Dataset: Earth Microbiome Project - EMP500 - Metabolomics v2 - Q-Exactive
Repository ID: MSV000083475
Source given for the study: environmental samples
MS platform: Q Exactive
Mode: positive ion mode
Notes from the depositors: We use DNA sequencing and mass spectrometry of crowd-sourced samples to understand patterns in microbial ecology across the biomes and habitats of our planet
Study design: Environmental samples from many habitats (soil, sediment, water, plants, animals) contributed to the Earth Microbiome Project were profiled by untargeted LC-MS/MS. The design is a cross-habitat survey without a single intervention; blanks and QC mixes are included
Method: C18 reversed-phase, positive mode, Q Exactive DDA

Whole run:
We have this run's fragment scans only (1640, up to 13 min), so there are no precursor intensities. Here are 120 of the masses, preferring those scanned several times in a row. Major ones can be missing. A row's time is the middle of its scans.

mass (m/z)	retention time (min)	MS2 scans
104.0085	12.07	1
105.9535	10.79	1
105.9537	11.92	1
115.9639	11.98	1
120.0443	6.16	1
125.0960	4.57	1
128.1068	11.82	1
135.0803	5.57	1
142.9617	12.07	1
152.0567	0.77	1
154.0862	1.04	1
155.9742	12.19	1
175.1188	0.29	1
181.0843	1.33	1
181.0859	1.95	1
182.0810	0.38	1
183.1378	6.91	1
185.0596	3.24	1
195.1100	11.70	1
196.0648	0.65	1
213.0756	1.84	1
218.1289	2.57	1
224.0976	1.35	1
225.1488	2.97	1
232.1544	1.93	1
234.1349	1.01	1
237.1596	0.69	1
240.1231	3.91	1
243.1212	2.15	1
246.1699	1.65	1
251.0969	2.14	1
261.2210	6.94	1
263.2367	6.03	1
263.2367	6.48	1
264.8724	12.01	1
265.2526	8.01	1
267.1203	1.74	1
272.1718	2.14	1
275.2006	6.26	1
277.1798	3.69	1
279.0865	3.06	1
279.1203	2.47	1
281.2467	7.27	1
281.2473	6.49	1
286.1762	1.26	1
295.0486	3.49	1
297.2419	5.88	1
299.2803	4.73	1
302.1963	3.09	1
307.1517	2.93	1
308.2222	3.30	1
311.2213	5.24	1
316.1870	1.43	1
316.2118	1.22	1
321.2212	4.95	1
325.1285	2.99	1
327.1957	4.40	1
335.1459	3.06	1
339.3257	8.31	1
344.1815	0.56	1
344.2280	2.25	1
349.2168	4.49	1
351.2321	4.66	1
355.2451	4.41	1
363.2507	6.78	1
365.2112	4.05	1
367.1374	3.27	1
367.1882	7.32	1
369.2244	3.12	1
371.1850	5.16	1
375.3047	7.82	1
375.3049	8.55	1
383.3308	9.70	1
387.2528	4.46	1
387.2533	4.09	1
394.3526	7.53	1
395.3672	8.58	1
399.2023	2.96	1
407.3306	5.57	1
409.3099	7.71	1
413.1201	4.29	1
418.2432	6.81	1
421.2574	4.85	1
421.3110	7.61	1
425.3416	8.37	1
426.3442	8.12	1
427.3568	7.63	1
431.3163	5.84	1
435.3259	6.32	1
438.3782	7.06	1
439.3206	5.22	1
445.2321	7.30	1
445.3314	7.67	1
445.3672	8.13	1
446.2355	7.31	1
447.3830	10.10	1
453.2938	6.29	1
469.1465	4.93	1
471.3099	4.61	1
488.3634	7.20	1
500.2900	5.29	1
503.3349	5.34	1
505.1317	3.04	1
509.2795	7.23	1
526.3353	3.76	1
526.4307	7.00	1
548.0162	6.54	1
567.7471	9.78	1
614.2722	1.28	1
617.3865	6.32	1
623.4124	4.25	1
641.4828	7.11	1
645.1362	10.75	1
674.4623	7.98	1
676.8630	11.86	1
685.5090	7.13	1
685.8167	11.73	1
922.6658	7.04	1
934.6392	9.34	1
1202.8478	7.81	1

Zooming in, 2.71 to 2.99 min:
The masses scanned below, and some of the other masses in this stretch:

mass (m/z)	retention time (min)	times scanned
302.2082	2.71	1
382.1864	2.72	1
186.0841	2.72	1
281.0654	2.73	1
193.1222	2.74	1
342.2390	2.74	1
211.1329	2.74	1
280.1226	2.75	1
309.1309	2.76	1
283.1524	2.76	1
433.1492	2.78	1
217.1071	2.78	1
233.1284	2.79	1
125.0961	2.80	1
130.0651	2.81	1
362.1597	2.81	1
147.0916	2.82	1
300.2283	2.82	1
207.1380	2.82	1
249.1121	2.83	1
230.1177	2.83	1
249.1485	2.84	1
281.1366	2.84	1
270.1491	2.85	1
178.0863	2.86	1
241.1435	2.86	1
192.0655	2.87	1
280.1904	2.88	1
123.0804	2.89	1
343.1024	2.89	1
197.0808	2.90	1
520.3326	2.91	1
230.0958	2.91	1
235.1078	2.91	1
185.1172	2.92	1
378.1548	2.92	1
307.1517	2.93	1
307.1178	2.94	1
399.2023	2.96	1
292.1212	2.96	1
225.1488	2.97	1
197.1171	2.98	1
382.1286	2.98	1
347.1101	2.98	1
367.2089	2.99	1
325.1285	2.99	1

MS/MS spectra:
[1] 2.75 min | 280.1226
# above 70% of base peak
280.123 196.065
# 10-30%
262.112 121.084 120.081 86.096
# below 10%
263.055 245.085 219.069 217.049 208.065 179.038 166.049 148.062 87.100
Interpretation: Mass differences fit H2O to 262.112. Fragments: 262.112 C12H16N5S+, 196.065 C7H10N5S+, 120.081 C8H10N+. Likely formula C12H17N5OS ([M+H]+, ion C12H18N5OS+).
Structure candidates for C12H17N5OS [M+H]+, most likely first:
  CSc1nc(NCC=C(C)CO)c2c(ncn2C)n1 41%
  CSc1nc(N(C)CC=C(C)CO)c2[nH]cnc2n1 (in silico) 6%
  none of these 53%

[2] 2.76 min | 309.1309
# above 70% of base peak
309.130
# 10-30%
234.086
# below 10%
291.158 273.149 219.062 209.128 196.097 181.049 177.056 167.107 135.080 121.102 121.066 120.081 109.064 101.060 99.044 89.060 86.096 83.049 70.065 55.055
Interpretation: By mass alone: 120.081 C8H10N+, 89.060 C4H9O2+, 86.096 C5H12N+, 83.049 C5H7O+, 70.065 C4H8N+. Commonly read as 86.096 (leucine or isoleucine immonium), though other structures fit. No formula scored well. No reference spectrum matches.

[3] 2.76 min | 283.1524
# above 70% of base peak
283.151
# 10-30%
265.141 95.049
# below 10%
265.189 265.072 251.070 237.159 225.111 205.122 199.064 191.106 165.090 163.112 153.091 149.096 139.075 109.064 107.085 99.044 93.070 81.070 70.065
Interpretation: Mass differences fit H2O to 265.141. By mass alone: 149.096 C10H13O+, 109.064 C7H9O+, 99.044 C5H7O2+, 95.049 C6H7O+, 70.065 C4H8N+. No formula scored well. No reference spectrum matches.

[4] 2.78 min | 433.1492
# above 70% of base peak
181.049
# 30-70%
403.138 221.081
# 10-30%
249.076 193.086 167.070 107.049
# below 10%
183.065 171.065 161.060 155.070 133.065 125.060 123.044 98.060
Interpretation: Assigned ions: 403.138 C21H23O8+, 249.076 C13H13O5+, 221.081 C12H13O4+, 193.086 C11H13O3+, 181.049 C9H9O4+, 167.070 C9H11O3+. Likely formula C22H24O9 ([M+H]+, ion C22H25O9+).
Structure candidates for C22H24O9 [M+H]+, most likely first:
  C=C(C(=O)c1cc(OC)c(O)c(OC)c1)C(CO)C(=O)c1cc(OC)c(O)c(OC)c1 18%
  COc1cc(C2OC(=O)C3C(c4cc(OC)c(O)c(OC)c4)OCC23)cc(OC)c1O (in silico) 9%
  none of these 73%

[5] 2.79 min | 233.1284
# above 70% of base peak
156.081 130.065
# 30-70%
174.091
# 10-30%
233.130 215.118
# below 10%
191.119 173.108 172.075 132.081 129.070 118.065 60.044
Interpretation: Mass differences fit H2O to 215.118. Fragment formulas: 215.118 C13H15N2O+, 174.091 C11H12NO+, 156.081 C11H10N+, 130.065 C9H8N+. Tentatively N-acetyl-l-tryptophanol, CC(=O)NC(CO)Cc1c[nH]c2ccccc12 (C13H16N2O2, [M+H]+).
Structure candidates for C13H16N2O2 [M+H]+, most likely first:
  N-acetyl-l-tryptophanol, CC(=O)NC(CO)Cc1c[nH]c2ccccc12 62%
  none of these 38%

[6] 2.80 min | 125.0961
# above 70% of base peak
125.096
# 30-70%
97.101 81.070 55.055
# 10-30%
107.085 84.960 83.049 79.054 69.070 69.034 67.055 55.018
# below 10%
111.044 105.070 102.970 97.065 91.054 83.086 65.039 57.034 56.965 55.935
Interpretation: Mass differences fit H2O to 107.085, CO to 97.101, C3H6 to 83.049, C2H6O to 79.054. Likely formula C8H12O ([M+H]+, ion C8H13O+).

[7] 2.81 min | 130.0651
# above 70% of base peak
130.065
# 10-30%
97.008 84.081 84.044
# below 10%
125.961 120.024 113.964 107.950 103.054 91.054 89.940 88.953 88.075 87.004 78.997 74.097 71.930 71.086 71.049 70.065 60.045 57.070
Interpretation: Mass differences fit HCN to 103.054. Ion formula C9H8N+; adduct and structure open. This scan alone may not settle the call.

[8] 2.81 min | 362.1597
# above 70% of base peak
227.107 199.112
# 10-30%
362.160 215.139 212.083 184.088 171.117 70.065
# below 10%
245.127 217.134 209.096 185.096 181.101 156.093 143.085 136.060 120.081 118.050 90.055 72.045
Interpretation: Peaks explained: 227.107 C15H15O2+, 199.112 C14H15O+, 171.117 C13H15+, 70.065 C4H8N+. Best ion formula, uncertain: C19H24NO6+.

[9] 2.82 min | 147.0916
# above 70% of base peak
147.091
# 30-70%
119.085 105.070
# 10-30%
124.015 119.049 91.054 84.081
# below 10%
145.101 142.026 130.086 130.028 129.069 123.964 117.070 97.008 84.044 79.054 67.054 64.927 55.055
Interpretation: Peaks explained: 105.070 C8H9+, 91.054 C7H7+, 55.055 C4H7+. Likely formula C9H10N2 ([M+H]+, ion C9H11N2+).

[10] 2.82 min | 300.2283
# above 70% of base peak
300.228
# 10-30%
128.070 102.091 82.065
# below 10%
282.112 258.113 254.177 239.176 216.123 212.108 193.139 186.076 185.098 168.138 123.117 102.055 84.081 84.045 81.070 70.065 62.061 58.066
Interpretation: By mass alone: 128.070 C6H10NO2+, 123.117 C9H15+, 102.091 C5H12NO+, 82.065 C5H8N+, 81.070 C6H9+. Tentative formulas, best first: C15H30N3O3+, score 0.17. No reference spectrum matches.

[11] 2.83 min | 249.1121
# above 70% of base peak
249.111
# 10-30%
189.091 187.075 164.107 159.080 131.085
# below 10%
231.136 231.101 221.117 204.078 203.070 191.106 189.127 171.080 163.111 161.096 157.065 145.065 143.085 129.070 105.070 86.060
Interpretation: Mass differences fit H2O to 231.101, CO to 221.117, C2H4O2 to 189.091, C3H2O3 to 163.111. Fragment formulas: 187.075 C12H11O2+, 159.080 C11H11O+. Ion formula C14H17O4+; adduct and structure open.

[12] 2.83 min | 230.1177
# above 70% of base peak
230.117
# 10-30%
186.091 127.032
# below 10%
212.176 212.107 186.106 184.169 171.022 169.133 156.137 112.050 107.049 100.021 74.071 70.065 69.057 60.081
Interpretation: Ion formula C14H16NO2+; adduct and structure open. This scan alone may not settle the call.

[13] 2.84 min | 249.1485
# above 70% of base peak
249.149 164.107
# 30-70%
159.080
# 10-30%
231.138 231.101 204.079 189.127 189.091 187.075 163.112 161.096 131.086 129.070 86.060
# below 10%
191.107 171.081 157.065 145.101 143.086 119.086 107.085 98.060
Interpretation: Mass differences fit H2O to 231.138, C2H4O2 to 189.127. Fragments: 189.091 C12H13O2+, 187.075 C12H11O2+, 159.080 C11H11O+, 131.086 C10H11+. Ion formula C15H21O3+; adduct and structure open.

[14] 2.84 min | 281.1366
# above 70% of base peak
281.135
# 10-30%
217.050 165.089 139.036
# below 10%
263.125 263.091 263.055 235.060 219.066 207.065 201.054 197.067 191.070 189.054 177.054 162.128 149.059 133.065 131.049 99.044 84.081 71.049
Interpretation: Mass differences fit H2O to 263.125. By mass alone: 162.128 C11H16N+, 99.044 C5H7O2+, 84.081 C5H10N+, 71.049 C4H7O+. No formula scored well. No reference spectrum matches.

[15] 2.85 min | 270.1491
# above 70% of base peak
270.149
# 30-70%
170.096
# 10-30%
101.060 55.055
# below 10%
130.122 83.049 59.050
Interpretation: Assigned product ions: 170.096 C12H12N+, 101.060 C5H9O2+, 83.049 C5H7O+, 55.055 C4H7+. Likely formula C17H20NO2 ([M]+, ion C17H20NO2+).
Structure candidates for C17H20NO2 [M]+, most likely first:
  O=C(O)CCCC[n+]1ccc(Cc2ccccc2)cc1 (in silico) 9%
  O=C(O)CCCC[n+]1cccc(Cc2ccccc2)c1 (in silico) 8%
  none of these 83%

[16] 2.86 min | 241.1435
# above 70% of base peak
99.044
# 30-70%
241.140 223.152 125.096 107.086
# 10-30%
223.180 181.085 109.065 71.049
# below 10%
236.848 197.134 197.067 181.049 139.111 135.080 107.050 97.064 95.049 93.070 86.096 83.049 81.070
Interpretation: Likely formula C13H20O4 ([M+H]+, ion C13H21O4+).
Structure candidates for C13H20O4 [M+H]+, most likely first:
  6,6-dimethylundecane-2,5,7,10-tetrone, CC(=O)CCC(=O)C(C)(C)C(=O)CCC(C)=O (in silico) 9%
  tridecane-2,5,9,12-tetrone, CC(=O)CCC(=O)CCCC(=O)CCC(C)=O 5%
  tridecane-2,5,8,12-tetrone, CC(=O)CCCC(=O)CCC(=O)CCC(C)=O 3%
  none of these 83%

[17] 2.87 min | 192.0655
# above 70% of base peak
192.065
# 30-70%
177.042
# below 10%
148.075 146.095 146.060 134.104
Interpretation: Likely formula C10H9NO3 ([M+H]+, ion C10H10NO3+).

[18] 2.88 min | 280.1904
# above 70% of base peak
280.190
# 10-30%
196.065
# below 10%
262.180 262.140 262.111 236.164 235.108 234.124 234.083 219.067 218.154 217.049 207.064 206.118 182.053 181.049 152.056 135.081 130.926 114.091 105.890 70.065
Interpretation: Fragment formulas: 262.180 C16H24NO2+, 236.164 C14H22NO2+, 206.118 C12H16NO2+, 114.091 C6H12NO+. Likely formula C16H25NO3 ([M+H]+, ion C16H26NO3+).

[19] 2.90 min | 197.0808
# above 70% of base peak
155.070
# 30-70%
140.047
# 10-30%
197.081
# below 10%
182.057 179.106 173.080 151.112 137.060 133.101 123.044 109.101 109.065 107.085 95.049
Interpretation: Mass differences fit C2H2O to 155.070. Fragments: 155.070 C8H11O3+, 123.044 C7H7O2+. Tentatively 3',5'-Dimethoxy-4'-hydroxyacetophenone, COc1cc(C(C)=O)cc(OC)c1O (C10H12O4, [M+H]+). Likely class: Organooxygen compounds.
Structure candidates for C10H12O4 [M+H]+, most likely first:
  3',5'-Dimethoxy-4'-hydroxyacetophenone, COc1cc(C(C)=O)cc(OC)c1O 55%
  1-(3-hydroxy-4,5-dimethoxyphenyl)ethanone, COc1cc(C(C)=O)cc(O)c1OC 3%
  none of these 42%

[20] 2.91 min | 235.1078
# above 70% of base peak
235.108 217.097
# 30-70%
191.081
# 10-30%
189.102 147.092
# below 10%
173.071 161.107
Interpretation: Mass differences fit H2O to 217.097, CH2O2 to 189.102. Peaks explained: 217.097 C12H13N2O2+, 191.081 C10H11N2O2+. Tentatively 4-(2-hydroxyethyl)-6,7-dimethyl-1H-quinoxaline-2,3-dione, Cc1cc2[nH]c(=O)c(=O)n(CCO)c2cc1C (C12H14N2O3, [M+H]+).
Structure candidates for C12H14N2O3 [M+H]+, most likely first:
  4-(2-hydroxyethyl)-6,7-dimethyl-1H-quinoxaline-2,3-dione, Cc1cc2[nH]c(=O)c(=O)n(CCO)c2cc1C 56%
  none of these 44%

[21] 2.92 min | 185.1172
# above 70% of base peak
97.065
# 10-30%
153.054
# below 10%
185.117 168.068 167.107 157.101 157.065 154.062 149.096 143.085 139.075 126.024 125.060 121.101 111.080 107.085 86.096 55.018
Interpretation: Fragments: 139.075 C8H11O2+, 97.065 C6H9O+. Ion formula C10H17O3+; adduct and structure open.

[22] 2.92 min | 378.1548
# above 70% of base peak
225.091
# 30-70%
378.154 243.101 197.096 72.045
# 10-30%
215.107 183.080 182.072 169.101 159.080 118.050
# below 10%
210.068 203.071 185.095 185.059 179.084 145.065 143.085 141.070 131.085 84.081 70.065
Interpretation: Assigned product ions: 243.101 C15H15O3+, 225.091 C15H13O2+. Likely formula C19H23NO7 ([M+H]+, ion C19H24NO7+).

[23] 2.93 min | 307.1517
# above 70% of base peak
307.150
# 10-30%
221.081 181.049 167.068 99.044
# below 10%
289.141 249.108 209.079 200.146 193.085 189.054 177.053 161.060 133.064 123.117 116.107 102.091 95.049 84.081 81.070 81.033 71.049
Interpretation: Mass differences fit H2O to 289.141. Fragments: 181.049 C9H9O4+, 167.068 C7H12NaO3+, 99.044 C5H7O2+. Best ion formula, uncertain: C15H24NaO5+.

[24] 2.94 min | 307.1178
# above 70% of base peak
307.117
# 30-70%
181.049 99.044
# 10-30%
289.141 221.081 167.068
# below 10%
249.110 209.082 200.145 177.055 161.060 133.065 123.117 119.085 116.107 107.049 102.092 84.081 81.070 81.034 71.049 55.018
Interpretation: Mass differences fit C6H10O4 to 161.060. Peaks explained: 221.081 C12H13O4+, 181.049 C9H9O4+, 161.060 C10H9O2+, 99.044 C5H7O2+. Best ion formula, uncertain: C16H19O6+.

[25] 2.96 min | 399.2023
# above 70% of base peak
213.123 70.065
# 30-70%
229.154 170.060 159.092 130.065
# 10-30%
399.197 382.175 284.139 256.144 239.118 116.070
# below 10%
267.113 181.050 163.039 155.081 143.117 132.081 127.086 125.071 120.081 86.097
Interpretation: Mass differences fit NH3 to 382.175. Fragments: 213.123 C10H17N2O3+, 159.092 C10H11N2+, 130.065 C9H8N+, 70.065 C4H8N+. Likely NC(Cc1c[nH]c2ccccc12)C(=O)N1CCCC1C(=O)N1CCCC1C(=O)O or a close isomer (C21H26N4O4, [M+H]+).

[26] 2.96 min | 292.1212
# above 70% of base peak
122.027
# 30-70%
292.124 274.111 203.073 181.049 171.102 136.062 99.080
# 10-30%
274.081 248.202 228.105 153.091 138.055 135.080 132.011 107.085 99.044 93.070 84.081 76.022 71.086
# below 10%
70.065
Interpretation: Fragments: 203.073 C9H15O3S+, 171.102 C9H15O3+, 122.027 C3H8NO2S+. Likely formula C12H21NO5S ([M+H]+, ion C12H22NO5S+).

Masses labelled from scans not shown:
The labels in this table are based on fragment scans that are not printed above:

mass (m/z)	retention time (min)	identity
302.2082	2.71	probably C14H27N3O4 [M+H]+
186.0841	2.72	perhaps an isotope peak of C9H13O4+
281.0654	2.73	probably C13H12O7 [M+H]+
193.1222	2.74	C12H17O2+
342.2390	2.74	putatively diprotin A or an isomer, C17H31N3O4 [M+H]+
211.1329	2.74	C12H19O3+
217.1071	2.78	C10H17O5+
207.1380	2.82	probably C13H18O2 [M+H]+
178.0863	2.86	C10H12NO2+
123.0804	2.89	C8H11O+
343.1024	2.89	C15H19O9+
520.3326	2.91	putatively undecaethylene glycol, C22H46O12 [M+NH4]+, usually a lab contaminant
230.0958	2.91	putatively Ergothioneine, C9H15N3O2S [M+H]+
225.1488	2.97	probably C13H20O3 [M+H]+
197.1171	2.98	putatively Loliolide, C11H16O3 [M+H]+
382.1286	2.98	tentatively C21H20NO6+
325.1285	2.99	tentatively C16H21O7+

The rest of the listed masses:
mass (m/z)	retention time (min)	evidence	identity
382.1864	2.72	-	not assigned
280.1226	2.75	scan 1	probably C12H17N5OS [M+H]+
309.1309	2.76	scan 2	not assigned
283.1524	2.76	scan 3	not assigned
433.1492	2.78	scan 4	probably C22H24O9 [M+H]+
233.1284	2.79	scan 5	tentatively N-acetyl-l-tryptophanol, C13H16N2O2 [M+H]+
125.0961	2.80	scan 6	probably C8H12O [M+H]+
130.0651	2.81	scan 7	probably C9H8N+
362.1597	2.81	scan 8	tentatively C19H24NO6+
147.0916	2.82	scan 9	probably C9H10N2 [M+H]+
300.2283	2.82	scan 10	not assigned
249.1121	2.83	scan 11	C14H17O4+
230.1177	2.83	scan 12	probably C14H16NO2+
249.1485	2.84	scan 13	C15H21O3+
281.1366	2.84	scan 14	not assigned
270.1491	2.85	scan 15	probably C17H20NO2 [M]+
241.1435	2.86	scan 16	probably C13H20O4 [M+H]+
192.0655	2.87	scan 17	probably C10H9NO3 [M+H]+
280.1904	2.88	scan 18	probably C16H25NO3 [M+H]+
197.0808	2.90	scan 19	tentatively 3',5'-Dimethoxy-4'-hydroxyacetophenone, C10H12O4 [M+H]+
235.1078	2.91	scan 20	tentatively 4-(2-hydroxyethyl)-6,7-dimethyl-1H-quinoxaline-2,3-dione, C12H14N2O3 [M+H]+
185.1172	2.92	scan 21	C10H17O3+
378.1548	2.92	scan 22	probably C19H23NO7 [M+H]+
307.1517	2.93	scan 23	tentatively C15H24NaO5+
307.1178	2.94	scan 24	tentatively C16H19O6+
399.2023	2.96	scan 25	likely NC(Cc1c[nH]c2ccccc12)C(=O)N1CCCC1C(=O)N1CCCC1C(=O)O or an isomer, C21H26N4O4 [M+H]+
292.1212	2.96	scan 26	probably C12H21NO5S [M+H]+
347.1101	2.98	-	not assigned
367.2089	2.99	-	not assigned